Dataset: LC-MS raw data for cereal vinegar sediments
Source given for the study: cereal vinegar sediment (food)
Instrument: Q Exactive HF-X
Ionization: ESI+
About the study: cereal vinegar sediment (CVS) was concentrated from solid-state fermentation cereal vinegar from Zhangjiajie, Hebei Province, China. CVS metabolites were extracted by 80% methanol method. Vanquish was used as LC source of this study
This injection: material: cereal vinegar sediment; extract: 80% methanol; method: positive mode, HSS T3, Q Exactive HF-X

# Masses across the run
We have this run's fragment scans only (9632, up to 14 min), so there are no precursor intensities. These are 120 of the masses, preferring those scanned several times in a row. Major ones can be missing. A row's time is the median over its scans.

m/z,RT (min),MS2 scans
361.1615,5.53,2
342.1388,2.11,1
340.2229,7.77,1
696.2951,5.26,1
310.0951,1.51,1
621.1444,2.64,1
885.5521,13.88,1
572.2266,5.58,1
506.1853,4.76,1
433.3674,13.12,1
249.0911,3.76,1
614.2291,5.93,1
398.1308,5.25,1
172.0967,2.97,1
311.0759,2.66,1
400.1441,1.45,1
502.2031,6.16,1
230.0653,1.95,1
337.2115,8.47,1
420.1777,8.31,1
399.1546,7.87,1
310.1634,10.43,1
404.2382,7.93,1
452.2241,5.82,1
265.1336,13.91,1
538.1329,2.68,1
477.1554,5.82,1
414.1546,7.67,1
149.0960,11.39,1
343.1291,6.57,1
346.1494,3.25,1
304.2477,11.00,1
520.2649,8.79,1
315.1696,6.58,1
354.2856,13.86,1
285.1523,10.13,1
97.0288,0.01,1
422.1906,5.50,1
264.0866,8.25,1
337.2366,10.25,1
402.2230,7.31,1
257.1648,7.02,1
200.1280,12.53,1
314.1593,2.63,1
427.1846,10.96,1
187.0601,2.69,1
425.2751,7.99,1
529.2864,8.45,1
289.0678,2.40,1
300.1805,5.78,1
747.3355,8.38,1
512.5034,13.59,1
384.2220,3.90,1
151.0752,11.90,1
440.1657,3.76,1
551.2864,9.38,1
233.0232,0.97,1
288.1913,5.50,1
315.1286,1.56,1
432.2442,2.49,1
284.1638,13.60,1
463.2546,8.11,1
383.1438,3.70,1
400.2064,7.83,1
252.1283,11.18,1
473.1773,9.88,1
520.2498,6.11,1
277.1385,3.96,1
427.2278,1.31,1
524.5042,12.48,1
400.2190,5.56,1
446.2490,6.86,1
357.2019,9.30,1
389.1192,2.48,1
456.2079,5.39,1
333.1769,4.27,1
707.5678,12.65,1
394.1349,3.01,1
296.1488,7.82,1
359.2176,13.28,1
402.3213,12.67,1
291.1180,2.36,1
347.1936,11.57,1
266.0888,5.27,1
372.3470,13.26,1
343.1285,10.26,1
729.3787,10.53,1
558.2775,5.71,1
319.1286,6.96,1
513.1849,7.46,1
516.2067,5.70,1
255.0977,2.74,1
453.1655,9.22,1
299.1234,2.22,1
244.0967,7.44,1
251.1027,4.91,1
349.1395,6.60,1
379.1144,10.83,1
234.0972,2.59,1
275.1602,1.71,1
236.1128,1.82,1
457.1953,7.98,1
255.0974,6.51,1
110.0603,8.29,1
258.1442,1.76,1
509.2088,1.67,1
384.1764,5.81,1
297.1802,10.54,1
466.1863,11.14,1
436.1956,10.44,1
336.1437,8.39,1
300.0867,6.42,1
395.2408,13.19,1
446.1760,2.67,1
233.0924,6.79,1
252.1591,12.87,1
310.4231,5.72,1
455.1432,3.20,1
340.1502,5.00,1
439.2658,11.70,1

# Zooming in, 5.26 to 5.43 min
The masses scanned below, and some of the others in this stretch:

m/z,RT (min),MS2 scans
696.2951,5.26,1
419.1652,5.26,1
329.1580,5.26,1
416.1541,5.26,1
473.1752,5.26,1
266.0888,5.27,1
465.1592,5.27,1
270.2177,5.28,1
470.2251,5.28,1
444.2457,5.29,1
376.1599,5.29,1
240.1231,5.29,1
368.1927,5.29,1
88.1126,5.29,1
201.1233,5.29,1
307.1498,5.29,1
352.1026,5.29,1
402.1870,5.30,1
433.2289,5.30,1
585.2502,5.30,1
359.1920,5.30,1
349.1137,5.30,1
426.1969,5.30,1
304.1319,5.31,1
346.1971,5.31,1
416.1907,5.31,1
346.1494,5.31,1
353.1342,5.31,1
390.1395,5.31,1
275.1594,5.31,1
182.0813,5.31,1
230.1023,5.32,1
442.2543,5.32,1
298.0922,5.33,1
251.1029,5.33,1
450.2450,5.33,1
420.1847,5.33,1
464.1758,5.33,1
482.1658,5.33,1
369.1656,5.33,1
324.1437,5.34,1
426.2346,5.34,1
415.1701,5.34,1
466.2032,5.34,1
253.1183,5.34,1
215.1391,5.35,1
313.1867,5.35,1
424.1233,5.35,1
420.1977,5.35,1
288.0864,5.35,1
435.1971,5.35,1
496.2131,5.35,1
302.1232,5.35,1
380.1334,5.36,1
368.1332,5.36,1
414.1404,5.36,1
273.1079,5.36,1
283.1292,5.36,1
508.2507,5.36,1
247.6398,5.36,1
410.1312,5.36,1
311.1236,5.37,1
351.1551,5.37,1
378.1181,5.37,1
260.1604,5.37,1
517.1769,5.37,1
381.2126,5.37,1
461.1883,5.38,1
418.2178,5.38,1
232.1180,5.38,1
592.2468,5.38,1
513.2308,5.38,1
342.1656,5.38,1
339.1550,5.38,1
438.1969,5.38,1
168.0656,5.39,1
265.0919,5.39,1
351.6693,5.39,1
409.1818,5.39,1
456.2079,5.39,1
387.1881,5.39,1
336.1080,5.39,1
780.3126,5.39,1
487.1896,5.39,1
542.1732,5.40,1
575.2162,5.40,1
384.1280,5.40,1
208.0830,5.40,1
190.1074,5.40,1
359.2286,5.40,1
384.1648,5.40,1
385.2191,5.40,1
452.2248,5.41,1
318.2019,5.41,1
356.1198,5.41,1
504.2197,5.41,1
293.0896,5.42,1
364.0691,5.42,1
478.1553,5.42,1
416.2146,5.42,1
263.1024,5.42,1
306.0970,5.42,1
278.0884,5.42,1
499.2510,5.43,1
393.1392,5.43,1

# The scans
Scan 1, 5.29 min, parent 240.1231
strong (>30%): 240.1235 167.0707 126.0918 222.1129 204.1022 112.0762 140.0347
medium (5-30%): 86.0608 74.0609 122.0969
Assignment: The ion is C12H18NO4+. May be an in-source fragment. Estimated probability 0.99.
Peak formulas, by exact mass: 240.1235 C12H18NO4+ precursor | 222.1129 C12H16NO3+ (loss of H2O) | 204.1022 C12H14NO2+ (loss of 2 H2O) | 167.0707 C9H11O3+ (loss of C3H7NO) | 140.0347 C6H6NO3+ (loss of C6H12O) | 126.0918 C7H12NO+ (loss of C5H6O3) | 122.0969 C8H12N+ (loss of C4H6O4) | 112.0762 C6H10NO+ (loss of C6H8O3) | 86.0608 C4H8NO+ (loss of C8H10O3) | 74.0609 C3H8NO+ (loss of C9H10O3)

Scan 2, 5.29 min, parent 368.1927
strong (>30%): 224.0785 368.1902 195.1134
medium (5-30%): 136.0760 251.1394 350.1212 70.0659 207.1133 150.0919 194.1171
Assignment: Low-mass fragments fit 150.0919 C9H12NO+, 136.0760 C8H10NO+, 70.0659 C4H8N+. No confident formula. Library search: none.

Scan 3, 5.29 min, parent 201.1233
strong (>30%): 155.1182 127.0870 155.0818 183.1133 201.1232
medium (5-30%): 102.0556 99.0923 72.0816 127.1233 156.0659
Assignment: The ion is C9H17N2O3+. Estimated probability 1.00.
Peak formulas, by exact mass: 201.1232 C9H17N2O3+ precursor | 183.1133 C9H15N2O2+ (loss of H2O) | 156.0659 C7H10NO3+ (loss of C2H7N) | 155.1182 C8H15N2O+ (loss of CH2O2) | 155.0818 C7H11N2O2+ (loss of C2H6O) | 127.1233 C7H15N2+ (loss of C2H2O3) | 127.0870 C6H11N2O+ (loss of C3H6O2) | 102.0556 C4H8NO2+ (loss of C5H9NO) | 99.0923 C5H11N2+ (loss of C4H6O3) | 72.0816 C4H10N+ (loss of C5H7NO3)

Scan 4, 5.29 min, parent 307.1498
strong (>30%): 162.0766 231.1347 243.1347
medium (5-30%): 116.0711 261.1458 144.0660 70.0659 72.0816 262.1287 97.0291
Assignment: C12H23N2O7+; most likely C12H22N2O7 as [M+H]+. No structure assigned. Estimated probability 0.98.
Peak formulas, by exact mass: 261.1458 C11H21N2O5+ (loss of CH2O2) | 243.1347 C11H19N2O4+ (loss of CH2O2 + H2O) | 231.1347 C10H19N2O4+ (loss of C2H4O3) | 162.0766 C6H12NO4+ (loss of C6H11NO3) | 144.0660 C6H10NO3+ (loss of C6H13NO4) | 116.0711 C5H10NO2+ (loss of C7H13NO5) | 97.0291 C5H5O2+ | 72.0816 C4H10N+ | 70.0659 C4H8N+

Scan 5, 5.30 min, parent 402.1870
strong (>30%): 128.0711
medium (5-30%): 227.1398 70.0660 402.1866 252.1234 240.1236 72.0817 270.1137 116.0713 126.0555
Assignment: Best ion formula, uncertain: C17H28N3O8+. This ion alone may not settle the call. Estimated probability 0.64.
Peak formulas, by exact mass: 402.1866 C17H28N3O8+ precursor | 270.1137 C16H16NO3+ | 252.1234 C13H18NO4+ (loss of C4H10N2O4) | 240.1236 C12H18NO4+ (loss of C5H10N2O4) | 227.1398 C11H19N2O3+ (loss of C6H9NO5) | 128.0711 C6H10NO2+ | 126.0555 C6H8NO2+ | 116.0713 C5H10NO2+ | 72.0817 C4H10N+ | 70.0660 C4H8N+

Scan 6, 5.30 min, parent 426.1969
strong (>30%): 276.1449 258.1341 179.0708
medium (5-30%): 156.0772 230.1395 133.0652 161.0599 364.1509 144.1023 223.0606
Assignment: C17H32NO11+; most likely C17H31NO11 as [M+H]+. No structure assigned. Estimated probability 0.99.
Peak formulas, by exact mass: 276.1449 C12H22NO6+ (loss of C5H10O5) | 258.1341 C12H20NO5+ (loss of C5H12O6) | 230.1395 C11H20NO4+ (loss of C6H12O7) | 223.0606 C11H11O5+ | 179.0708 C10H11O3+ | 161.0599 C10H9O2+ | 144.1023 C7H14NO2+ | 133.0652 C9H9O+

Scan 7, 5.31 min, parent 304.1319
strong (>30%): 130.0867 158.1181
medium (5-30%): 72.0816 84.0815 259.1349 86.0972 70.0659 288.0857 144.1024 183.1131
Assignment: Candidate ion formulas, none certain: C12H22N3O4S+, score 0.88. Top candidate: [M+H]+ of C12H21N3O4S. Assuming C12H22N3O4S+: assigned ions: 183.1131 C9H15N2O2+, 158.1181 C8H16NO2+, 144.1024 C7H14NO2+, 130.0867 C6H12NO2+, 86.0972 C5H12N+, 84.0815 C5H10N+, 72.0816 C4H10N+, 70.0659 C4H8N+. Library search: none.

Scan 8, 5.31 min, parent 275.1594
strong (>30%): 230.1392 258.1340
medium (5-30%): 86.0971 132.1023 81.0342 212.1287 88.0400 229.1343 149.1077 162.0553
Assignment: Best ion formula, uncertain: C12H23N2O5+. This ion alone may not settle the call. Estimated probability 0.82.
Peak formulas, by exact mass: 258.1340 C12H20NO5+ (loss of NH3) | 230.1392 C11H20NO4+ (loss of CH3NO) | 212.1287 C11H18NO3+ (loss of CH5NO2) | 162.0553 C9H8NO2+ | 149.1077 C9H13N2+ | 132.1023 C6H14NO2+ (loss of C6H9NO3) | 88.0400 C3H6NO2+ (loss of C9H17NO3) | 86.0971 C5H12N+ (loss of C7H11NO5) | 81.0342 C5H5O+ (loss of C7H18N2O4)

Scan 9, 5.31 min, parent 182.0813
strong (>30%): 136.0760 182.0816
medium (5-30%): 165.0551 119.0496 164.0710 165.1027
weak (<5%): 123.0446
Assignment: The ion is C9H12NO3+. Estimated probability 1.00. Class: Carboxylic acids and derivatives.
Peak formulas, by exact mass: 182.0816 C9H12NO3+ precursor | 165.0551 C9H9O3+ (loss of NH3) | 164.0710 C9H10NO2+ (loss of H2O) | 136.0760 C8H10NO+ (loss of CH2O2) | 123.0446 C7H7O2+ (loss of C2H5NO) | 119.0496 C8H7O+ (loss of CH5NO2)

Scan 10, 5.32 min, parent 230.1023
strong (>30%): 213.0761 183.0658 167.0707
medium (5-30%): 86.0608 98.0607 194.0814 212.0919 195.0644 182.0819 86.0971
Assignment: The ion is C10H16NO5+. Estimated probability 1.00.
Peak formulas, by exact mass: 213.0761 C10H13O5+ (loss of NH3) | 212.0919 C10H14NO4+ (loss of H2O) | 194.0814 C10H12NO3+ (loss of 2 H2O) | 183.0658 C9H11O4+ (loss of CH5NO) | 182.0819 C9H12NO3+ (loss of CH4O2) | 167.0707 C9H11O3+ (loss of CH5NO2) | 98.0607 C5H8NO+ (loss of C5H8O4) | 86.0971 C5H12N+ (loss of C5H4O5) | 86.0608 C4H8NO+ (loss of C6H8O4)

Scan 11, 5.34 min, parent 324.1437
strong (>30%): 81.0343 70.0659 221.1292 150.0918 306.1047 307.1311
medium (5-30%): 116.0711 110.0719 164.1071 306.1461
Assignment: Best ion formula, uncertain: C16H22NO6+. This ion alone may not settle the call. Estimated probability 0.55.
Peak formulas, by exact mass: 164.1071 C10H14NO+ (loss of C6H8O5) | 150.0918 C9H12NO+ (loss of C7H10O5) | 116.0711 C5H10NO2+ | 81.0343 C5H5O+ | 70.0659 C4H8N+

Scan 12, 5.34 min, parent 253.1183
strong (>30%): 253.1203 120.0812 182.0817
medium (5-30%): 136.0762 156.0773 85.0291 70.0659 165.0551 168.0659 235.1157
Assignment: The ion is C12H17N2O4+. Estimated probability 0.99.
Peak formulas, by exact mass: 253.1203 C12H17N2O4+ precursor | 182.0817 C9H12NO3+ (loss of C3H5NO) | 168.0659 C8H10NO3+ (loss of C4H7NO) | 165.0551 C9H9O3+ (loss of C3H8N2O) | 136.0762 C8H10NO+ (loss of C4H7NO3) | 120.0812 C8H10N+ (loss of C4H7NO4) | 85.0291 C4H5O2+ (loss of C8H12N2O2) | 70.0659 C4H8N+ (loss of C8H9NO4)

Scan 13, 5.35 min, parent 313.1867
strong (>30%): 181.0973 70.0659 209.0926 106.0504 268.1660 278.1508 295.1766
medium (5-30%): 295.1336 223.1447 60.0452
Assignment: Mass differences fit H2O to 295.1766, H2O + NH3 to 278.1508, CH3NO to 268.1660. Low-mass fragments fit 106.0504 C3H8NO3+, 70.0659 C4H8N+, 60.0452 C2H6NO+. No confident formula. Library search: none.

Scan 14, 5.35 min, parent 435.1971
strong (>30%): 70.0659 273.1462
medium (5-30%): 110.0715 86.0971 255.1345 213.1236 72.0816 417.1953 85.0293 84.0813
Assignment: Mass differences fit C6H10O5 to 273.1462, C6H12O6 to 255.1345. Candidate ion formulas, none certain: C18H31N2O10+, score 0.54. Assuming C18H31N2O10+: peaks explained: 273.1462 C12H21N2O5+, 255.1345 C12H19N2O4+, 213.1236 C10H17N2O3+, 86.0971 C5H12N+, 85.0293 C4H5O2+, 84.0813 C5H10N+, 72.0816 C4H10N+, 70.0659 C4H8N+. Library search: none.

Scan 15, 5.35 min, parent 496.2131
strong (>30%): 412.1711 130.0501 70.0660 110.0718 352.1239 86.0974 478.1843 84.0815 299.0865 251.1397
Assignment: Low-mass fragments fit 130.0501 C5H8NO3+, 110.0718 C5H8N3+, 84.0815 C5H10N+, 70.0660 C4H8N+. No confident formula. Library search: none.

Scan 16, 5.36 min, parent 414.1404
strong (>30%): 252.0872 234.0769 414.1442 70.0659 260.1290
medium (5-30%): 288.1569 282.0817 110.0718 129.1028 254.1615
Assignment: Low-mass fragments fit 129.1028 C6H13N2O+, 110.0718 C5H8N3+, 70.0659 C4H8N+. No confident formula. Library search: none.

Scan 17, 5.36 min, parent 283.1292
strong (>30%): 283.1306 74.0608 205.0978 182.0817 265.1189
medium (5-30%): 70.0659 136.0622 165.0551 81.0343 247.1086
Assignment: Tentatively Thr-Tyr, CC(O)C(N)C(=O)NC(Cc1ccc(O)cc1)C(=O)O or a related isomer (C13H18N2O5, [M+H]+). Estimated probability 0.52.
Peak formulas, by exact mass: 283.1306 C13H19N2O5+ precursor | 265.1189 C13H17N2O4+ (loss of H2O) | 247.1086 C13H15N2O3+ (loss of 2 H2O) | 205.0978 C11H13N2O2+ (loss of C2H6O3) | 182.0817 C9H12NO3+ (loss of C4H7NO2) | 165.0551 C9H9O3+ (loss of C4H10N2O2) | 81.0343 C5H5O+ | 74.0608 C3H8NO+ | 70.0659 C4H8N+
Ranked candidates for C13H18N2O5 [M+H]+: Thr-Tyr, CC(O)C(N)C(=O)NC(Cc1ccc(O)cc1)C(=O)O, p=0.37 | not listed, p=0.63

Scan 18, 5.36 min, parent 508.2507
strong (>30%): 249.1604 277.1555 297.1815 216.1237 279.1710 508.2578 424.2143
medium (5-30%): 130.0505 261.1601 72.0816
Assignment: Low-mass fragments fit 130.0505 C5H8NO3+, 72.0816 C4H10N+. No confident formula. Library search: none.

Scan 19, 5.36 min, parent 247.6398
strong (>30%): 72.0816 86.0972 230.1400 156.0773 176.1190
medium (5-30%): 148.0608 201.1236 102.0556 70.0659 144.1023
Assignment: No confident formula. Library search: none.

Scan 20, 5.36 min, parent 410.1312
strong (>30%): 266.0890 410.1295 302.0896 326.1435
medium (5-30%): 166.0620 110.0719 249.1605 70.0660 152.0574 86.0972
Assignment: Low-mass fragments fit 110.0719 C5H8N3+, 86.0972 C5H12N+, 70.0660 C4H8N+. No confident formula. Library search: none.

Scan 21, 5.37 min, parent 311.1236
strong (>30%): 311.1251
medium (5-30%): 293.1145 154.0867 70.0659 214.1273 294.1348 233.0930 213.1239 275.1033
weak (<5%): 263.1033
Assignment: C14H19N2O6+; most likely C14H18N2O6 as [M+H]+. No structure assigned. Estimated probability 0.71.
Peak formulas, by exact mass: 311.1251 C14H19N2O6+ precursor | 293.1145 C14H17N2O5+ (loss of H2O) | 275.1033 C14H15N2O4+ (loss of 2 H2O) | 263.1033 C13H15N2O4+ (loss of CH4O2) | 233.0930 C12H13N2O3+ (loss of C2H6O3) | 213.1239 C10H17N2O3+ (loss of C4H2O3) | 154.0867 C8H12NO2+ (loss of C6H7NO4) | 70.0659 C4H8N+

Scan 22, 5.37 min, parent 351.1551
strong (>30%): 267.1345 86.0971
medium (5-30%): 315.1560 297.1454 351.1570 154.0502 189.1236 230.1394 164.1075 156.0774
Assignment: Candidate ion formulas, none certain: C17H23N2O6+, score 0.50. Top candidate: [M+H]+ of C17H22N2O6. Assuming C17H23N2O6+: assigned product ions: 297.1454 C14H21N2O5+, 267.1345 C13H19N2O4+, 230.1394 C11H20NO4+, 189.1236 C8H17N2O3+, 164.1075 C10H14NO+, 154.0502 C7H8NO3+, 86.0971 C5H12N+. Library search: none.

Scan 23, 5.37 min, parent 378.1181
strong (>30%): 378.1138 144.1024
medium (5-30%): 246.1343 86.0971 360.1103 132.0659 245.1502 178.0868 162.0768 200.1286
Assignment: Mass differences fit H2O to 360.1103. Low-mass fragments fit 162.0768 C6H12NO4+, 144.1024 C7H14NO2+, 132.0659 C5H10NO3+, 86.0971 C5H12N+. No confident formula. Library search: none.

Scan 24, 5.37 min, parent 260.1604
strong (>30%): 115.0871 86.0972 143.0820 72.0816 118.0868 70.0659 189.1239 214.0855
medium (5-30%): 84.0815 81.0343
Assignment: Best ion formula, uncertain: C11H22N3O4+. Estimated probability 0.75.
Peak formulas, by exact mass: 189.1239 C8H17N2O3+ (loss of C3H5NO) | 143.0820 C6H11N2O2+ (loss of C5H11NO2) | 118.0868 C5H12NO2+ (loss of C6H10N2O2) | 115.0871 C5H11N2O+ (loss of C6H11NO3) | 86.0972 C5H12N+ (loss of C6H10N2O4) | 84.0815 C5H10N+ (loss of C6H12N2O4) | 81.0343 C5H5O+ (loss of C6H17N3O3) | 72.0816 C4H10N+ (loss of C7H12N2O4) | 70.0659 C4H8N+ (loss of C7H14N2O4)
Ranked candidates for C11H21N3O4 [M+H]+: Ala-Ala-Val, CC(N)C(=O)NC(C)C(=O)NC(C(=O)O)C(C)C, p=0.18 | CCCC(NC(=O)C(C)NC(=O)CNC)C(=O)O, p=0.15 | not listed, p=0.67

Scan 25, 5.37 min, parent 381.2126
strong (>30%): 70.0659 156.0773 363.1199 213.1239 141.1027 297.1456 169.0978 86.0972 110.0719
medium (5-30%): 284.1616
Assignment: Best ion formula, uncertain: C18H29N4O5+. Estimated probability 0.56.
Peak formulas, by exact mass: 297.1456 C14H21N2O5+ (loss of C4H8N2) | 284.1616 C13H22N3O4+ (loss of C5H7NO) | 213.1239 C10H17N2O3+ (loss of C8H12N2O2) | 169.0978 C8H13N2O2+ | 156.0773 C6H10N3O2+ | 141.1027 C7H13N2O+ | 110.0719 C5H8N3+ | 86.0972 C5H12N+ | 70.0659 C4H8N+

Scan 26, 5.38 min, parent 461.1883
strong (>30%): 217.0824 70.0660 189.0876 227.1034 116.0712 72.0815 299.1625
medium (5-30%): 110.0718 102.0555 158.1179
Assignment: Low-mass fragments fit 158.1179 C8H16NO2+, 116.0712 C5H10NO2+, 110.0718 C5H8N3+, 102.0555 C4H8NO2+, 72.0815 C4H10N+. No confident formula. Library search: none.

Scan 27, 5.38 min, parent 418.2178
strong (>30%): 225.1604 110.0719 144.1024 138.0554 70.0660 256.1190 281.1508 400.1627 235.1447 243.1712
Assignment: Best ion formula, uncertain: C18H32N3O8+. Estimated probability 0.53.
Peak formulas, by exact mass: 281.1508 C14H21N2O4+ (loss of C4H11NO4) | 256.1190 C12H18NO5+ (loss of C6H14N2O3) | 243.1712 C12H23N2O3+ (loss of C6H9NO5) | 235.1447 C13H19N2O2+ (loss of C5H13NO6) | 225.1604 C12H21N2O2+ (loss of C6H11NO6) | 144.1024 C7H14NO2+ | 138.0554 C7H8NO2+ | 110.0719 C5H8N3+ | 70.0660 C4H8N+

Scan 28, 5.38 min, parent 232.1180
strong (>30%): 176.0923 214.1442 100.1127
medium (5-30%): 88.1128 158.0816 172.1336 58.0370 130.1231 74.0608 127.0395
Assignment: Best ion formula, uncertain: C10H18NO5+. This spectrum alone may not be enough to confirm it. Estimated probability 0.79.
Peak formulas, by exact mass: 176.0923 C7H14NO4+ (loss of C3H4O) | 158.0816 C7H12NO3+ (loss of C3H6O2) | 130.1231 C7H16NO+ (loss of C3H2O4) | 127.0395 C6H7O3+ (loss of C4H11NO2) | 100.1127 C6H14N+ (loss of C4H4O5) | 88.1128 C5H14N+ (loss of C5H4O5) | 74.0608 C3H8NO+ (loss of C7H10O4)

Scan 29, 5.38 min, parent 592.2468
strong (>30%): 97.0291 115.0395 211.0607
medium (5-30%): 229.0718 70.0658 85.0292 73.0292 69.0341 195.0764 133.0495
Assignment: Low-mass fragments fit 115.0395 C5H7O3+, 97.0291 C5H5O2+, 85.0292 C4H5O2+, 73.0292 C3H5O2+, 70.0658 C4H8N+, 69.0341 C4H5O+. No confident formula. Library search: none.

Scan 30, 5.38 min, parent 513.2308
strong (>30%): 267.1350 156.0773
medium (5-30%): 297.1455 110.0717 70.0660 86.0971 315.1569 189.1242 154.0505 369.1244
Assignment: Low-mass fragments fit 156.0773 C6H10N3O2+, 154.0505 C7H8NO3+, 110.0717 C5H8N3+, 86.0971 C5H12N+. No confident formula. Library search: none.

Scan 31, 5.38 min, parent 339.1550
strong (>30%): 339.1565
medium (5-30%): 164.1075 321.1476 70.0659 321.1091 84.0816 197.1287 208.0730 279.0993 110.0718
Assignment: Best ion formula, uncertain: C16H23N2O6+. A better scan would help confirm this. Estimated probability 0.74.
Peak formulas, by exact mass: 339.1565 C16H23N2O6+ precursor | 279.0993 C13H15N2O5+ (loss of C3H8O) | 197.1287 C10H17N2O2+ (loss of C6H6O4) | 164.1075 C10H14NO+ (loss of C6H9NO5) | 84.0816 C5H10N+ | 70.0659 C4H8N+

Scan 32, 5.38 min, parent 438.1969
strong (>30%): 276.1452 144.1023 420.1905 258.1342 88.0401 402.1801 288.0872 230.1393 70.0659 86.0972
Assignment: Best ion formula, uncertain: C18H32NO11+. Estimated probability 0.88.
Peak formulas, by exact mass: 276.1452 C12H22NO6+ (loss of C6H10O5) | 258.1342 C12H20NO5+ (loss of C6H12O6) | 230.1393 C11H20NO4+ | 144.1023 C7H14NO2+ | 88.0401 C3H6NO2+ | 86.0972 C5H12N+ | 70.0659 C4H8N+

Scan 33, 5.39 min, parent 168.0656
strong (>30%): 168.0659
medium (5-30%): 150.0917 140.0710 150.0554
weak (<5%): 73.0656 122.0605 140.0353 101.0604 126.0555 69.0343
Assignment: The ion is C8H10NO3+. Estimated probability 1.00.
Peak formulas, by exact mass: 168.0659 C8H10NO3+ precursor | 150.0554 C8H8NO2+ (loss of H2O) | 140.0710 C7H10NO2+ (loss of CO) | 140.0353 C6H6NO3+ (loss of C2H4) | 126.0555 C6H8NO2+ (loss of C2H2O) | 122.0605 C7H8NO+ (loss of CH2O2) | 101.0604 C5H9O2+ (loss of C3HNO) | 69.0343 C4H5O+ (loss of C4H5NO2)

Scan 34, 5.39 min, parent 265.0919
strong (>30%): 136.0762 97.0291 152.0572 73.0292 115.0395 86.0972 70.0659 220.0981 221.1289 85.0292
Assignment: Mass differences fit C6H12O6 to 85.0292. Low-mass fragments fit 136.0762 C8H10NO+, 115.0395 C5H7O3+, 97.0291 C5H5O2+, 86.0972 C5H12N+, 85.0292 C4H5O2+, 73.0292 C3H5O2+, 70.0659 C4H8N+. No confident formula. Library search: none.

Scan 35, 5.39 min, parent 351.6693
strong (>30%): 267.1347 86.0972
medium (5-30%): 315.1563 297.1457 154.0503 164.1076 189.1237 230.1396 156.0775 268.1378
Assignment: Low-mass fragments fit 86.0972 C5H12N+. No confident formula. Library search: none.

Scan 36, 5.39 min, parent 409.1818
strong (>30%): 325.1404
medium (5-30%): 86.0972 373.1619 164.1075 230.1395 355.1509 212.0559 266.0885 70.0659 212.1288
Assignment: C16H29N2O10+; most likely C16H28N2O10 as [M+H]+. No structure assigned. Estimated probability 0.96.
Peak formulas, by exact mass: 373.1619 C16H25N2O8+ (loss of 2 H2O) | 355.1509 C16H23N2O7+ (loss of 3 H2O) | 325.1404 C15H21N2O6+ | 266.0885 C9H16NO8+ (loss of C7H13NO2) | 230.1395 C11H20NO4+ (loss of C5H9NO6) | 212.1288 C11H18NO3+ (loss of C5H11NO7) | 212.0559 C9H10NO5+ | 164.1075 C10H14NO+ | 86.0972 C5H12N+ | 70.0659 C4H8N+

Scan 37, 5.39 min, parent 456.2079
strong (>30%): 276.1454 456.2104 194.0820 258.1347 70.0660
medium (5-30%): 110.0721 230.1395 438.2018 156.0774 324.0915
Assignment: C18H34NO12+; most likely C18H33NO12 as [M+H]+. No structure assigned. A better scan would help confirm this. Estimated probability 0.80.
Peak formulas, by exact mass: 456.2104 C18H34NO12+ precursor | 276.1454 C12H22NO6+ (loss of C6H12O6) | 258.1347 C12H20NO5+ (loss of C6H14O7) | 230.1395 C11H20NO4+ | 194.0820 C10H12NO3+ | 70.0660 C4H8N+

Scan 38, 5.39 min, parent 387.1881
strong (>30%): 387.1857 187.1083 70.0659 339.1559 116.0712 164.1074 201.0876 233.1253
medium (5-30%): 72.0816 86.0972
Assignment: Low-mass fragments fit 164.1074 C10H14NO+, 116.0712 C5H10NO2+, 86.0972 C5H12N+, 72.0816 C4H10N+, 70.0659 C4H8N+. Candidate ion formulas, none certain: C16H27N4O7+, score 0.10. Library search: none.

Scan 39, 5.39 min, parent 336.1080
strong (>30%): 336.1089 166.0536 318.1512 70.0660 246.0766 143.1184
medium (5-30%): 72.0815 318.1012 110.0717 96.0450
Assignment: Low-mass fragments fit 143.1184 C7H15N2O+, 110.0717 C5H8N3+, 96.0450 C5H6NO+, 72.0815 C4H10N+, 70.0660 C4H8N+. No confident formula. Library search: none.

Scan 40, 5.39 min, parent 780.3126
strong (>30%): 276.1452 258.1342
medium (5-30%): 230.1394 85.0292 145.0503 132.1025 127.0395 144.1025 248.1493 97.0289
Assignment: C30H54NO22+; most likely C30H53NO22 as [M+H]+. No structure assigned. Estimated probability 0.87.
Peak formulas, by exact mass: 276.1452 C12H22NO6+ | 258.1342 C12H20NO5+ | 230.1394 C11H20NO4+ | 145.0503 C6H9O4+ | 144.1025 C7H14NO2+ | 132.1025 C6H14NO2+ | 127.0395 C6H7O3+ | 97.0289 C5H5O2+ | 85.0292 C4H5O2+

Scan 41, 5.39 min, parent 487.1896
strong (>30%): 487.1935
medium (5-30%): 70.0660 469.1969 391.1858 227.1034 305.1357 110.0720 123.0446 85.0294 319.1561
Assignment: Low-mass fragments fit 123.0446 C7H7O2+, 110.0720 C5H8N3+. No confident formula. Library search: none.

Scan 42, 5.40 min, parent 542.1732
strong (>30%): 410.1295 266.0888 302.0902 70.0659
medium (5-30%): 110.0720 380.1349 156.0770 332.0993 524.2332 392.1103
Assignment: Low-mass fragments fit 156.0770 C6H10N3O2+, 110.0720 C5H8N3+, 70.0659 C4H8N+. No confident formula. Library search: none.

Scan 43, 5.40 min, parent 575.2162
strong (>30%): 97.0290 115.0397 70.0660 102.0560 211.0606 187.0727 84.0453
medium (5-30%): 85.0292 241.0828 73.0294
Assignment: Low-mass fragments fit 115.0397 C5H7O3+, 97.0290 C5H5O2+, 85.0292 C4H5O2+, 84.0453 C4H6NO+, 70.0660 C4H8N+. No confident formula. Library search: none.

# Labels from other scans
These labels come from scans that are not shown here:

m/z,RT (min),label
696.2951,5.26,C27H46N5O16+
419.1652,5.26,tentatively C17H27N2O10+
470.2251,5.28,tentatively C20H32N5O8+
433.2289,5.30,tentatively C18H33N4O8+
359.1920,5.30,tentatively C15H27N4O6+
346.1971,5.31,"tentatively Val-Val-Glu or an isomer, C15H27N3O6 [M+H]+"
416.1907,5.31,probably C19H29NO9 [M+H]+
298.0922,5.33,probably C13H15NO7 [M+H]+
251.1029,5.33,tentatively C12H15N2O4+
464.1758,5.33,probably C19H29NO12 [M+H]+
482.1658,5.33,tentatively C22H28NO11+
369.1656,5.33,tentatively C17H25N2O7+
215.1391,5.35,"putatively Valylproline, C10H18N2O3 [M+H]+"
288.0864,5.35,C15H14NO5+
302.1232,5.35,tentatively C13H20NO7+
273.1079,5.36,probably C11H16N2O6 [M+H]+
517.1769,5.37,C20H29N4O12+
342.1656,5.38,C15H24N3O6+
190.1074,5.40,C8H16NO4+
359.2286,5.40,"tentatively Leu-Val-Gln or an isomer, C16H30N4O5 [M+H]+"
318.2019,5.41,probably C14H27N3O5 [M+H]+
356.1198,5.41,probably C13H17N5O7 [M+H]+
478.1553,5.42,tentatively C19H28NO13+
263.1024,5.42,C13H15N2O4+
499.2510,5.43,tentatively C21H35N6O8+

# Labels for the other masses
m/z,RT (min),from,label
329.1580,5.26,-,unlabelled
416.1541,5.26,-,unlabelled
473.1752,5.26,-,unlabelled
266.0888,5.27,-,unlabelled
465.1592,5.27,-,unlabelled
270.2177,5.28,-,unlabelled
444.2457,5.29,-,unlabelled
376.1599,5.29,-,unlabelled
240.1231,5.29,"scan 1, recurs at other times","C12H18NO4+ (perhaps background, or a peak's tail)"
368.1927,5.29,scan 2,unlabelled
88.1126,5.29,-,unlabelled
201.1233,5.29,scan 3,C9H17N2O3+
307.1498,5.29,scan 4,probably C12H22N2O7 [M+H]+
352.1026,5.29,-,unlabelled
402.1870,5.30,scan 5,tentatively C17H28N3O8+
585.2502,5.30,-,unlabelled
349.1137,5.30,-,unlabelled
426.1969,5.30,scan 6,probably C17H31NO11 [M+H]+
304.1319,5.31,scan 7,unlabelled
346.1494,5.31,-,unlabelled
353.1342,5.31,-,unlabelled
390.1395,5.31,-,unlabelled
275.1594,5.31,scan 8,tentatively C12H23N2O5+
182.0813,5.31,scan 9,C9H12NO3+
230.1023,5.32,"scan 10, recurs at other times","C10H16NO5+ (perhaps background, or a peak's tail)"
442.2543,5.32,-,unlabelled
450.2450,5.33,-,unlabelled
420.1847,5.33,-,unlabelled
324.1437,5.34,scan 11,tentatively C16H22NO6+
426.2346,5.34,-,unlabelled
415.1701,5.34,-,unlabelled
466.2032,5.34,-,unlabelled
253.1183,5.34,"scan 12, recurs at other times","C12H17N2O4+ (perhaps background, or a peak's tail)"
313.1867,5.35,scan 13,unlabelled
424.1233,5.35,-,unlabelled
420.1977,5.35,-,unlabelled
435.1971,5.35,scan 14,unlabelled
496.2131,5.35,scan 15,unlabelled
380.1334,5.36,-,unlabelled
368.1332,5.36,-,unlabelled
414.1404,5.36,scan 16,unlabelled
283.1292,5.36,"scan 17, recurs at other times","tentatively Thr-Tyr or an isomer, C13H18N2O5 [M+H]+ (perhaps background, or a peak's tail)"
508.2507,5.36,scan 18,unlabelled
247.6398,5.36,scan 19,unlabelled
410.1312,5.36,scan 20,unlabelled
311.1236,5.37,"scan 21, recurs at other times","probably C14H18N2O6 [M+H]+ (perhaps background, or a peak's tail)"
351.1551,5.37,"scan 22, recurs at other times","unlabelled (perhaps background, or a peak's tail)"
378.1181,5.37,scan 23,unlabelled
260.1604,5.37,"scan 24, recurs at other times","tentatively C11H22N3O4+ (perhaps background, or a peak's tail)"
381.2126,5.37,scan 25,tentatively C18H29N4O5+
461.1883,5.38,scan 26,unlabelled
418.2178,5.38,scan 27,tentatively C18H32N3O8+
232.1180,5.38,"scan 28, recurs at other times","tentatively C10H18NO5+ (perhaps background, or a peak's tail)"
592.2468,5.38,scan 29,unlabelled
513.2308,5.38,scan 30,unlabelled
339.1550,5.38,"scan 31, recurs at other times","tentatively C16H23N2O6+ (perhaps background, or a peak's tail)"
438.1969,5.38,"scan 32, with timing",probably [M+H-H2O]+ of the molecule that gives 456.2079 (C18H33NO12)
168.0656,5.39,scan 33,C8H10NO3+
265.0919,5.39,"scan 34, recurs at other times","unlabelled (perhaps background, or a peak's tail)"
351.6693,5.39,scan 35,unlabelled
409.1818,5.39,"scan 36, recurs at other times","probably C16H28N2O10 [M+H]+ (perhaps background, or a peak's tail)"
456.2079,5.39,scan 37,probably C18H33NO12 [M+H]+
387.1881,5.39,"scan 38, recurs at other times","unlabelled (perhaps background, or a peak's tail)"
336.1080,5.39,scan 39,unlabelled
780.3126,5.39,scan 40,probably C30H53NO22 [M+H]+
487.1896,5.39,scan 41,unlabelled
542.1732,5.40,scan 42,unlabelled
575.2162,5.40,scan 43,unlabelled
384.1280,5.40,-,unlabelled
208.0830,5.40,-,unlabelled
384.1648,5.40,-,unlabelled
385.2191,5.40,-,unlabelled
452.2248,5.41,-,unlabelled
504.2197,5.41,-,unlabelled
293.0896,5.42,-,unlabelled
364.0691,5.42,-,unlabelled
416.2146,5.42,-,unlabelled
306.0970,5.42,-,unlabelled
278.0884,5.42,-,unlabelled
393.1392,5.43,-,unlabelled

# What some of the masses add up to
- At 5.39 min, 2 masses probably come from one molecule, C18H33NO12: 456.2079 [M+H]+ and 438.1969 [M+H-H2O]+.